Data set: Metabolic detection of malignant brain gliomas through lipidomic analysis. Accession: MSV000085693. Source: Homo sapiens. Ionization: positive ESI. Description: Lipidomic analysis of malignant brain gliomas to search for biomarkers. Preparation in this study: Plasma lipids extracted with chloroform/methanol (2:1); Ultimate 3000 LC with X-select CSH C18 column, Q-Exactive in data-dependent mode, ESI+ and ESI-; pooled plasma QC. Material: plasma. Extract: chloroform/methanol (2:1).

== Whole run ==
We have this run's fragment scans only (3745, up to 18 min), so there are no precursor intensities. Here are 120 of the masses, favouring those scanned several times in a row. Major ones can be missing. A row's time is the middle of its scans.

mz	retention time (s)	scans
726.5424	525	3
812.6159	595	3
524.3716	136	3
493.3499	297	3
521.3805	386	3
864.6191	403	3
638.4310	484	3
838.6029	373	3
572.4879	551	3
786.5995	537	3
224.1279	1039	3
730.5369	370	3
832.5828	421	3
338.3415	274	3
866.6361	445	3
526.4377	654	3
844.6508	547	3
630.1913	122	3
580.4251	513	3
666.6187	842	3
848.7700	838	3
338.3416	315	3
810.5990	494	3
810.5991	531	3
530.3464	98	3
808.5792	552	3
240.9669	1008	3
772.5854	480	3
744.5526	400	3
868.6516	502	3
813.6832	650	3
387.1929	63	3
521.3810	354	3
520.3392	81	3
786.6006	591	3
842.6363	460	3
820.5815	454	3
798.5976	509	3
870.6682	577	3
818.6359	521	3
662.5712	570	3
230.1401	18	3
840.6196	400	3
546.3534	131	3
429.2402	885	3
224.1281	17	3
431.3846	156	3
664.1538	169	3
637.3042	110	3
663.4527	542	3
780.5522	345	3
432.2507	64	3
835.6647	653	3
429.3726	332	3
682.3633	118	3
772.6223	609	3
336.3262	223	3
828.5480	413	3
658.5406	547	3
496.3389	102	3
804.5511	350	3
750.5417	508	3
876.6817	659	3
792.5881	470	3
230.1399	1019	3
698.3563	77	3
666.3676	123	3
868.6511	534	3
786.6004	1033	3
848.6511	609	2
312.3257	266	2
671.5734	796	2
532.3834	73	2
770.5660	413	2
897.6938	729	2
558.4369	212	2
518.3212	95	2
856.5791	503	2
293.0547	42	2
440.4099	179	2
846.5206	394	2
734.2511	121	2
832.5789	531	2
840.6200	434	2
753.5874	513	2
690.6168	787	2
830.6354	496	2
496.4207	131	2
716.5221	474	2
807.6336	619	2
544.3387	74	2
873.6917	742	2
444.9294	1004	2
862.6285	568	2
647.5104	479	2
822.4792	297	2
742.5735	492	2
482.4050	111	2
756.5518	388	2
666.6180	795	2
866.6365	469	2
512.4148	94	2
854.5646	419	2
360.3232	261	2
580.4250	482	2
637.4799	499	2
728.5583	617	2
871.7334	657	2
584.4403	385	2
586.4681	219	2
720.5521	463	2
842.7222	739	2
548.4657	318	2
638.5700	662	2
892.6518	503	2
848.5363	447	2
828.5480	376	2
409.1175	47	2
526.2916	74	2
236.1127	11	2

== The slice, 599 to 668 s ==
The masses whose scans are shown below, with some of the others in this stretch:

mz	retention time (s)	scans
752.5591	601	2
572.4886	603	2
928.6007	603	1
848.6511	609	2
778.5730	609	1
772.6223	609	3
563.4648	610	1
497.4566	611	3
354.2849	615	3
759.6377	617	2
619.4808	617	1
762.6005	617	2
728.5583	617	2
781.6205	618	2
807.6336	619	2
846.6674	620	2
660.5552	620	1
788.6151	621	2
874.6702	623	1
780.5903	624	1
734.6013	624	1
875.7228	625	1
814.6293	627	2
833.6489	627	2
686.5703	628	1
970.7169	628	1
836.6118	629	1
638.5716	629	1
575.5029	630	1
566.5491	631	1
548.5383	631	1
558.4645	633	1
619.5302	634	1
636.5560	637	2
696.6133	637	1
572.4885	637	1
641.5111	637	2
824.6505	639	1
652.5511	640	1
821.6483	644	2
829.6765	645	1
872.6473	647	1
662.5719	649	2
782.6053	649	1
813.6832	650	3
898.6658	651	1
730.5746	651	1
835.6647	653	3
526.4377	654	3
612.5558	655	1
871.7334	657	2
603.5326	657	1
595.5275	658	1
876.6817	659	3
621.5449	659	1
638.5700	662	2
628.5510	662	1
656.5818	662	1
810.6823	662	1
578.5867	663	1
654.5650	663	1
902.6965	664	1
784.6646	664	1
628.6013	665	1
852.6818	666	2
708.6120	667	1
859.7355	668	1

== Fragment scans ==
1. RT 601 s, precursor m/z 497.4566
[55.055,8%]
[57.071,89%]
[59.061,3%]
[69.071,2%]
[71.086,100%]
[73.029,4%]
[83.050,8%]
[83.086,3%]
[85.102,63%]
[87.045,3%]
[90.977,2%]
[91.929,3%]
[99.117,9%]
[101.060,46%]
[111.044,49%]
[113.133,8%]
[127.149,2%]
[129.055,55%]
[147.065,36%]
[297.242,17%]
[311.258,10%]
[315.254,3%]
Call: Fragments: 71.086 C5H11+, 57.071 C4H9+. Ion formula C31H61O4+; adduct and structure open. (p = 0.99) Likely class: Fatty Acyls.

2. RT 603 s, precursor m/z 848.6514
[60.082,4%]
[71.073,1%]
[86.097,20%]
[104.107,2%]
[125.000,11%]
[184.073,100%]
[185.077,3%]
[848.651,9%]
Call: ether phosphatidylcholine; PC O-42:6; C50H90NO7P; [M+H]+.

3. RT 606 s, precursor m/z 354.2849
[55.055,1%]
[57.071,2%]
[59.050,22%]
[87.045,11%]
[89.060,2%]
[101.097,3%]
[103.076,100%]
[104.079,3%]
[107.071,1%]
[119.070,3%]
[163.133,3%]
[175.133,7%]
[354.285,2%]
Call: Fragments: 175.133 C9H19O3+, 103.076 C5H11O2+, 87.045 C4H7O2+, 59.050 C3H7O+. Likely formula C17H36O6 ([M+NH4]+, ion C17H40NO6+). (p = 0.95). Likely class: Organooxygen compounds.
Possible structures for C17H36O6 [M+NH4]+ (probability):
- CCCCOCCOCCOCOCCOCCOCCCC: 0.42
- not listed: 0.58

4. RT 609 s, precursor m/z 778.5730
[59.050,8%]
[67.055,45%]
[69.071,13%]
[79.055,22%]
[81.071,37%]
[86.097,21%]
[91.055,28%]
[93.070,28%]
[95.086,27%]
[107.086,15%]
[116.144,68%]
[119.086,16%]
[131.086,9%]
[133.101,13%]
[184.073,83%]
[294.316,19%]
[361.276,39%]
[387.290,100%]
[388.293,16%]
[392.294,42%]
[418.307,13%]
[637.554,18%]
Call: Ion formula C45H81NO7P+; adduct and structure open. (p = 0.99) Likely class: Glycerophospholipids.

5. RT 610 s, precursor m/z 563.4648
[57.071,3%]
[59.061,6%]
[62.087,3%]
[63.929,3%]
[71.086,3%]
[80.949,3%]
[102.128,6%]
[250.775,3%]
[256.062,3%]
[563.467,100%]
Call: Best ion formula, uncertain: C33H64NaO5+. Another ion of the same compound would help confirm this.

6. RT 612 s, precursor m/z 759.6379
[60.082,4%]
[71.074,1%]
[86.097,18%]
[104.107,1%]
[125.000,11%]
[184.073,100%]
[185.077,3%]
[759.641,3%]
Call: Peaks explained: 184.073 C5H15NO4P+, 125.000 C2H6O4P+, 86.097 C5H12N+. Fragments are those of a sphingomyelin. Mass fits SM 38:1;O2, C43H87N2O6P, as [M+H]+.

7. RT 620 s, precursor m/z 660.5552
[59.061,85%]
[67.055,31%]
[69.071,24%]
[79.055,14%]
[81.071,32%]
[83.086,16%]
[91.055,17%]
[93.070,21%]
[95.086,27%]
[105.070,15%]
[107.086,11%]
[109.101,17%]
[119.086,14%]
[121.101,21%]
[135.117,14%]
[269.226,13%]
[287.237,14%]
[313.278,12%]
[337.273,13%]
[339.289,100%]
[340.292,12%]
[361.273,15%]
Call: Lipid: DG 38:5 (C41H70O5, [M+NH4]+). Only the total of carbons and double bonds is known.

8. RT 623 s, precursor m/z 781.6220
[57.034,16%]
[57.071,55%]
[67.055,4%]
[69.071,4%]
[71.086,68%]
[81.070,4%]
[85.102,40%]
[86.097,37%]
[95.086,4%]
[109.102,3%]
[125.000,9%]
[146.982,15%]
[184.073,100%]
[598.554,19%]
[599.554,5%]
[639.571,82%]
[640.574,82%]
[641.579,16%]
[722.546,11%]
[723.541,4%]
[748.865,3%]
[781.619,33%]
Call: Elutes with scan 6, and the two masses fit one molecule, C43H87N2O6P, as [M+H]+ there and [M+Na]+ here. So this ion is probably C43H87N2NaO6P+.

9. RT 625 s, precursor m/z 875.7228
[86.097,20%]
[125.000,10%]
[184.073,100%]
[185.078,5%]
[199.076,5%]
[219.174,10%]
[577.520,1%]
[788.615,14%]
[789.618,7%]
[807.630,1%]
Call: Assigned product ions: 788.615 C44H87NO8P+, 184.073 C5H15NO4P+, 86.097 C5H12N+. Likely formula C49H96NO8P ([M+NH4]+, ion C49H100N2O8P+). (p = 0.73)

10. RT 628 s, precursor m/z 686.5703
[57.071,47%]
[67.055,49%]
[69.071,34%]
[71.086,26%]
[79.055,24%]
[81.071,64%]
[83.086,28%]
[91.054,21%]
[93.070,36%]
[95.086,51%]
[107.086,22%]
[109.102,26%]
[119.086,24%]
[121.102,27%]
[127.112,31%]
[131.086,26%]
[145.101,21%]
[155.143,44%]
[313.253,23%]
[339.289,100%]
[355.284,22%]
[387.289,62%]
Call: Ion formula C43H76NO5+; adduct and structure open. (p = 0.98) Likely class: Glycerolipids.

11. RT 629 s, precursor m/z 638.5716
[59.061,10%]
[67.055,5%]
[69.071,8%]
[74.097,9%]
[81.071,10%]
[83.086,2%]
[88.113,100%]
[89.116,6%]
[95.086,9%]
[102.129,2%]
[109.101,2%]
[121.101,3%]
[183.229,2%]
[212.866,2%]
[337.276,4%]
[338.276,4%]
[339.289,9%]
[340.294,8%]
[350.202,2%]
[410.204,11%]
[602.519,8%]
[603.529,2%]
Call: Ion formula C39H76NO5+; adduct and structure open. (p = 0.95) Likely class: Glycerolipids.

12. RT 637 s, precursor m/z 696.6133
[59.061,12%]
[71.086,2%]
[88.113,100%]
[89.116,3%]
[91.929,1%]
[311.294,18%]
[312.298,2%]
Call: Best ion formula, uncertain: C42H82NO6+. (p = 0.65)

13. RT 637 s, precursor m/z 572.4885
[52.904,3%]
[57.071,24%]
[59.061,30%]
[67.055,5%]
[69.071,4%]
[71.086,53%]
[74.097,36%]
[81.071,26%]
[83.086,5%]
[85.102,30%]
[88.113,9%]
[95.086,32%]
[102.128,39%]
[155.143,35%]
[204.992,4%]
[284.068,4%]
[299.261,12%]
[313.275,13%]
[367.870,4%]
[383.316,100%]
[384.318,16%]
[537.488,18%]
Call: Fragment formulas: 383.316 C23H43O4+, 155.143 C10H19O+, 95.086 C7H11+, 85.102 C6H13+, 81.071 C6H9+, 71.086 C5H11+. Ion formula C33H66NO6+; adduct and structure open. (p = 1.00) Likely class: Glycerolipids.

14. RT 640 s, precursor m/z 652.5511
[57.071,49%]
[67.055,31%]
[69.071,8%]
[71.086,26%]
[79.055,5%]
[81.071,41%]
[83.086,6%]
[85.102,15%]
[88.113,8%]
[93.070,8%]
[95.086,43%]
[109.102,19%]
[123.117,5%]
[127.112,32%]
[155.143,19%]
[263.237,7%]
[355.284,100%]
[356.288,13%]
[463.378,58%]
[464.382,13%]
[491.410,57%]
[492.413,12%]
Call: Assigned product ions: 491.410 C31H55O4+, 463.378 C29H51O4+, 355.284 C21H39O4+, 95.086 C7H11+, 81.071 C6H9+, 57.071 C4H9+. triacylglycerol; TG 36:2; C39H70O6; [M+NH4]+.

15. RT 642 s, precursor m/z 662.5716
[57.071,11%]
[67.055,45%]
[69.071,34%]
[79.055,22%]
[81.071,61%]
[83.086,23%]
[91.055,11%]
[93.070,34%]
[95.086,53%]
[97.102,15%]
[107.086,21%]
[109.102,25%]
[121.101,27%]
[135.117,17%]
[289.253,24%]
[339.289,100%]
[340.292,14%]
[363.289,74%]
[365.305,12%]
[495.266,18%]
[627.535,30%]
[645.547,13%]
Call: Assigned product ions: 363.289 C23H39O3+, 339.289 C21H39O3+, 95.086 C7H11+, 81.071 C6H9+, 69.071 C5H9+, 67.055 C5H7+. DG 18:1_20:3, C41H72O5, [M+NH4]+; diacylglycerol by its class-specific fragments. Chain lengths come from the fragments; sn-positions and double-bond positions are open.

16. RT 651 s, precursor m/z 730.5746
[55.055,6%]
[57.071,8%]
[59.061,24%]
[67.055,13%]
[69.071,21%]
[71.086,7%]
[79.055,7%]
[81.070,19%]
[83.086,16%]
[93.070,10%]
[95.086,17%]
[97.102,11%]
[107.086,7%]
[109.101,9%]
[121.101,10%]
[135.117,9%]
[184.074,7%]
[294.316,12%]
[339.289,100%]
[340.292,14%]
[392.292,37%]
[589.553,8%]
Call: Ion formula C41H81NO7P+; adduct and structure open. (p = 1.00) Likely class: Glycerophospholipids.

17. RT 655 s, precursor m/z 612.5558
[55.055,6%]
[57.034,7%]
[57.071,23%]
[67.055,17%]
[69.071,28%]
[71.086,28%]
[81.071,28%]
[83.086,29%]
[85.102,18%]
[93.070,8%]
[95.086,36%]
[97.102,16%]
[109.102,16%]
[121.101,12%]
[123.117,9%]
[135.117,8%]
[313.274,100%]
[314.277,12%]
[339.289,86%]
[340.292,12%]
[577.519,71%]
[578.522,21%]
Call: The fragments point to diacylglycerol: DG 16:0_18:1, C37H70O5, [M+NH4]+.

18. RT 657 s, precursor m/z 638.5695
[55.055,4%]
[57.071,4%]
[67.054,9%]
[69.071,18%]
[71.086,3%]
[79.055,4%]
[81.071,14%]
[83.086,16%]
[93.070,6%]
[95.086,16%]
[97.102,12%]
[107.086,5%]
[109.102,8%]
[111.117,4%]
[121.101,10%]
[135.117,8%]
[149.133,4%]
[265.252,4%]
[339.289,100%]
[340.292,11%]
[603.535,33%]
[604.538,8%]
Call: Fragment formulas: 603.535 C39H71O4+, 339.289 C21H39O3+. [M+NH4]+ of DG 18:1_18:1, C39H72O5 (rule-based lipid annotation).

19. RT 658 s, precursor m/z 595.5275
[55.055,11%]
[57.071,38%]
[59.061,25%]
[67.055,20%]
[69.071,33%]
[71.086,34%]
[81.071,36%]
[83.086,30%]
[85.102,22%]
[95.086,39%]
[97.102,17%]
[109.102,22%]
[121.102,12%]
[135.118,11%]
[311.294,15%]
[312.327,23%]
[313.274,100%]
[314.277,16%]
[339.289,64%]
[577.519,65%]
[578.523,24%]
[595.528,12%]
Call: Elutes with scan 17, and together they fit one molecule, C37H70O5, as [M+NH4]+ there and [M+H]+ here. That would make the ion C37H71O5+.

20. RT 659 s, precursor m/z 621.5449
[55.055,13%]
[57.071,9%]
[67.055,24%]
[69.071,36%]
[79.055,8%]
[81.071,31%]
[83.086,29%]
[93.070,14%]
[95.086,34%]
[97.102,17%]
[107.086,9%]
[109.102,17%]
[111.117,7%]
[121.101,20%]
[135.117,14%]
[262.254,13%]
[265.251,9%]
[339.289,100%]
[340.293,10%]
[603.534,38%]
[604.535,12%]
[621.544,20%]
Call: Elutes with scan 18, and the two masses fit one molecule, C39H72O5, as [M+NH4]+ there and [M+H]+ here. So this ion is probably C39H73O5+.

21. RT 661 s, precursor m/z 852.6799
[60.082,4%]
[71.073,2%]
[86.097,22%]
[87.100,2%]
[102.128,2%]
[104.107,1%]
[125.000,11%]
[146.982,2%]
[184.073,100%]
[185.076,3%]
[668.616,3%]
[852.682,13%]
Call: A weak lead: PC O-42:4, C50H94NO7P, [M+H]+. (p = 0.68)

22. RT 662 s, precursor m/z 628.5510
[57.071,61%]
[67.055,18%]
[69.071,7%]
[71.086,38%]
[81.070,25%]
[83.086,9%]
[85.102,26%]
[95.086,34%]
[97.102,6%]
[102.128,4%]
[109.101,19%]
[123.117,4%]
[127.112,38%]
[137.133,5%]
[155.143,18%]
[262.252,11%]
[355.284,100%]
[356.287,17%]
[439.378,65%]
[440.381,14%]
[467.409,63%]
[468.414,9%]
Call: Fragments: 439.378 C27H51O4+, 355.284 C21H39O4+. triacylglycerol; TG 34:0; C37H70O6; [M+NH4]+.

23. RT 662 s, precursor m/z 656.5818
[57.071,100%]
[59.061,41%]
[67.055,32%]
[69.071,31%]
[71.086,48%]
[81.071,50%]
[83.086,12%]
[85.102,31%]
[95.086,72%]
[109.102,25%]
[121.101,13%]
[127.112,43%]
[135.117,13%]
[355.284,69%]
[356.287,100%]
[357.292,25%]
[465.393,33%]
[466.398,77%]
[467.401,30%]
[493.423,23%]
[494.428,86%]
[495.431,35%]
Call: Ion formula C39H78NO6+; adduct and structure open. (p = 1.00) Likely class: Glycerolipids.

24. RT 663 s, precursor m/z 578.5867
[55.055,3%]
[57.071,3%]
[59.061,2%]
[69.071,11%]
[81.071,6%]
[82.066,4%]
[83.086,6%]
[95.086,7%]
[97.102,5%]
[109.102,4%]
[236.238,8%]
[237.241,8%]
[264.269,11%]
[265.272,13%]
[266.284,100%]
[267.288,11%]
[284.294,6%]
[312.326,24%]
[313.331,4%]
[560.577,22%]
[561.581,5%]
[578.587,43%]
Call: Ion formula C38H76NO2+; adduct and structure open. (p = 0.97)

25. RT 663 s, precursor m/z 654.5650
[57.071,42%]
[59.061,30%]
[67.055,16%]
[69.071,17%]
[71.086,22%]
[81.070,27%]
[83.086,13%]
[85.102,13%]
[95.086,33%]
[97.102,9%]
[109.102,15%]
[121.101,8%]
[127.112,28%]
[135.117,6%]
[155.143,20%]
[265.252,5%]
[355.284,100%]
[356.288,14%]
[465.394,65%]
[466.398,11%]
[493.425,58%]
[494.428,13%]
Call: Fragment formulas: 493.425 C31H57O4+, 465.394 C29H53O4+, 355.284 C21H39O4+, 57.071 C4H9+. Lipid: TG 36:1 (C39H72O6, [M+NH4]+). Sum composition; the individual chains are not resolved.

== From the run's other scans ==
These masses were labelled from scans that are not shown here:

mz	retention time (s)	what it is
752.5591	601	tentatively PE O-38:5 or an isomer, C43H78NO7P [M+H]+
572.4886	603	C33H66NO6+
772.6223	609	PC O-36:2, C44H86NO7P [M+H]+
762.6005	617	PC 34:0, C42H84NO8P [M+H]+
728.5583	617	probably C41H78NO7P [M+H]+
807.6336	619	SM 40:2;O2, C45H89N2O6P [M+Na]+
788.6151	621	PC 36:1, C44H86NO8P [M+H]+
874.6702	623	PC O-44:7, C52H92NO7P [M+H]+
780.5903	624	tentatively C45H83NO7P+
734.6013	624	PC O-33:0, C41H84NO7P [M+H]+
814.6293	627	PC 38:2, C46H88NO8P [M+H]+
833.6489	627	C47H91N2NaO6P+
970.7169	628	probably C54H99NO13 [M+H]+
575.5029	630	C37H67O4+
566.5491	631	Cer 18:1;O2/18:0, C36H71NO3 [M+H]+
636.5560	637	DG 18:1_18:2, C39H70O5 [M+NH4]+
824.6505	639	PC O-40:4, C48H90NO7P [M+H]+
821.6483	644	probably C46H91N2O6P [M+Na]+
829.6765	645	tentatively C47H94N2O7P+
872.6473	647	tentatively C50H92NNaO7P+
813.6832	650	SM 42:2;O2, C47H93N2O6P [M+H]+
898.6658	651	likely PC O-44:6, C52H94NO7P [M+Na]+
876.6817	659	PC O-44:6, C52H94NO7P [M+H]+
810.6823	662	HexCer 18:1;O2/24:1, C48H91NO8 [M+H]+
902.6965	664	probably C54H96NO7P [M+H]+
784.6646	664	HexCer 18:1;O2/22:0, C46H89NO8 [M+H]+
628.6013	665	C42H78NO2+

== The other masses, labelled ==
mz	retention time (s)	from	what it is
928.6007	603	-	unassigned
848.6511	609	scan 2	PC O-42:6, C50H90NO7P [M+H]+
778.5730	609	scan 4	C45H81NO7P+
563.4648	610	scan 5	tentatively C33H64NaO5+
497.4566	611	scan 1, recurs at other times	C31H61O4+ (perhaps background, or a peak's tail)
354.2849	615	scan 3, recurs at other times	probably C17H36O6 [M+NH4]+ (perhaps background, or a peak's tail)
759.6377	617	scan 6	SM 38:1;O2, C43H87N2O6P [M+H]+
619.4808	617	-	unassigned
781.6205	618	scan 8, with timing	probably [M+Na]+ of the molecule that gives 759.6377 (SM 38:1;O2)
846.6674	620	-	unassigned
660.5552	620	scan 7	DG 38:5, C41H70O5 [M+NH4]+
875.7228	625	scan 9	probably C49H96NO8P [M+NH4]+
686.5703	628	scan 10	C43H76NO5+
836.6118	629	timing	probably [M+Na]+ of the molecule that gives 814.6293 (PC 38:2)
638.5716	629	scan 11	C39H76NO5+
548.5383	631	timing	probably [M+H-H2O]+ of the molecule that gives 566.5491 (Cer 18:1;O2/18:0)
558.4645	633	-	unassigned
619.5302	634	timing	probably [M+H]+ of the molecule that gives 636.5560 (DG 18:1_18:2)
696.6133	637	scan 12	tentatively C42H82NO6+
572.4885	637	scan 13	C33H66NO6+
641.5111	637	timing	probably [M+Na]+ of the molecule that gives 636.5560 (DG 18:1_18:2)
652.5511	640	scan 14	TG 36:2, C39H70O6 [M+NH4]+
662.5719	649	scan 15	DG 18:1_20:3, C41H72O5 [M+NH4]+
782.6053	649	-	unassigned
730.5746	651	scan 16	C41H81NO7P+
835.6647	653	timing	probably [M+Na]+ of the molecule that gives 813.6832 (SM 42:2;O2)
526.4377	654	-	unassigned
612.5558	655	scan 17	DG 16:0_18:1, C37H70O5 [M+NH4]+
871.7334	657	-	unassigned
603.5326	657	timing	probably [M+H-H2O]+ of the molecule that gives 638.5700 (DG 18:1_18:1)
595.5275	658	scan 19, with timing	probably [M+H]+ of the molecule that gives 612.5558 (DG 16:0_18:1)
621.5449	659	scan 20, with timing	probably [M+H]+ of the molecule that gives 638.5700 (DG 18:1_18:1)
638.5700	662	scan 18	DG 18:1_18:1, C39H72O5 [M+NH4]+
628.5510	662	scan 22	TG 34:0, C37H70O6 [M+NH4]+
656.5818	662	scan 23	C39H78NO6+
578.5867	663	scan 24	C38H76NO2+
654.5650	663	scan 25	TG 36:1, C39H72O6 [M+NH4]+
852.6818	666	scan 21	tentatively PC O-42:4, C50H94NO7P [M+H]+
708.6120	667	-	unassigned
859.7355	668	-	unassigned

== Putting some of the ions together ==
- At 617 s, 2 masses probably come from one molecule, SM 38:1;O2 (C43H87N2O6P): 759.6377 [M+H]+ and 781.6205 [M+Na]+.
- At 627 s, 2 masses probably come from one molecule, PC 38:2 (C46H88NO8P): 814.6293 [M+H]+ and 836.6118 [M+Na]+.
- At 631 s, 2 masses probably come from one molecule, Cer 18:1;O2/18:0 (C36H71NO3): 566.5491 [M+H]+ and 548.5383 [M+H-H2O]+.
- At 637 s, 3 masses probably come from one molecule, DG 18:1_18:2 (C39H70O5): 636.5560 [M+NH4]+, 619.5302 [M+H]+ and 641.5111 [M+Na]+.
- At 650 s, 2 masses probably come from one molecule, SM 42:2;O2 (C47H93N2O6P): 813.6832 [M+H]+ and 835.6647 [M+Na]+.
- At 655 s, 2 masses probably come from one molecule, DG 16:0_18:1 (C37H70O5): 612.5558 [M+NH4]+ and 595.5275 [M+H]+.
- At 662 s, 3 masses probably come from one molecule, DG 18:1_18:1 (C39H72O5): 638.5700 [M+NH4]+, 621.5449 [M+H]+ and 603.5326 [M+H-H2O]+.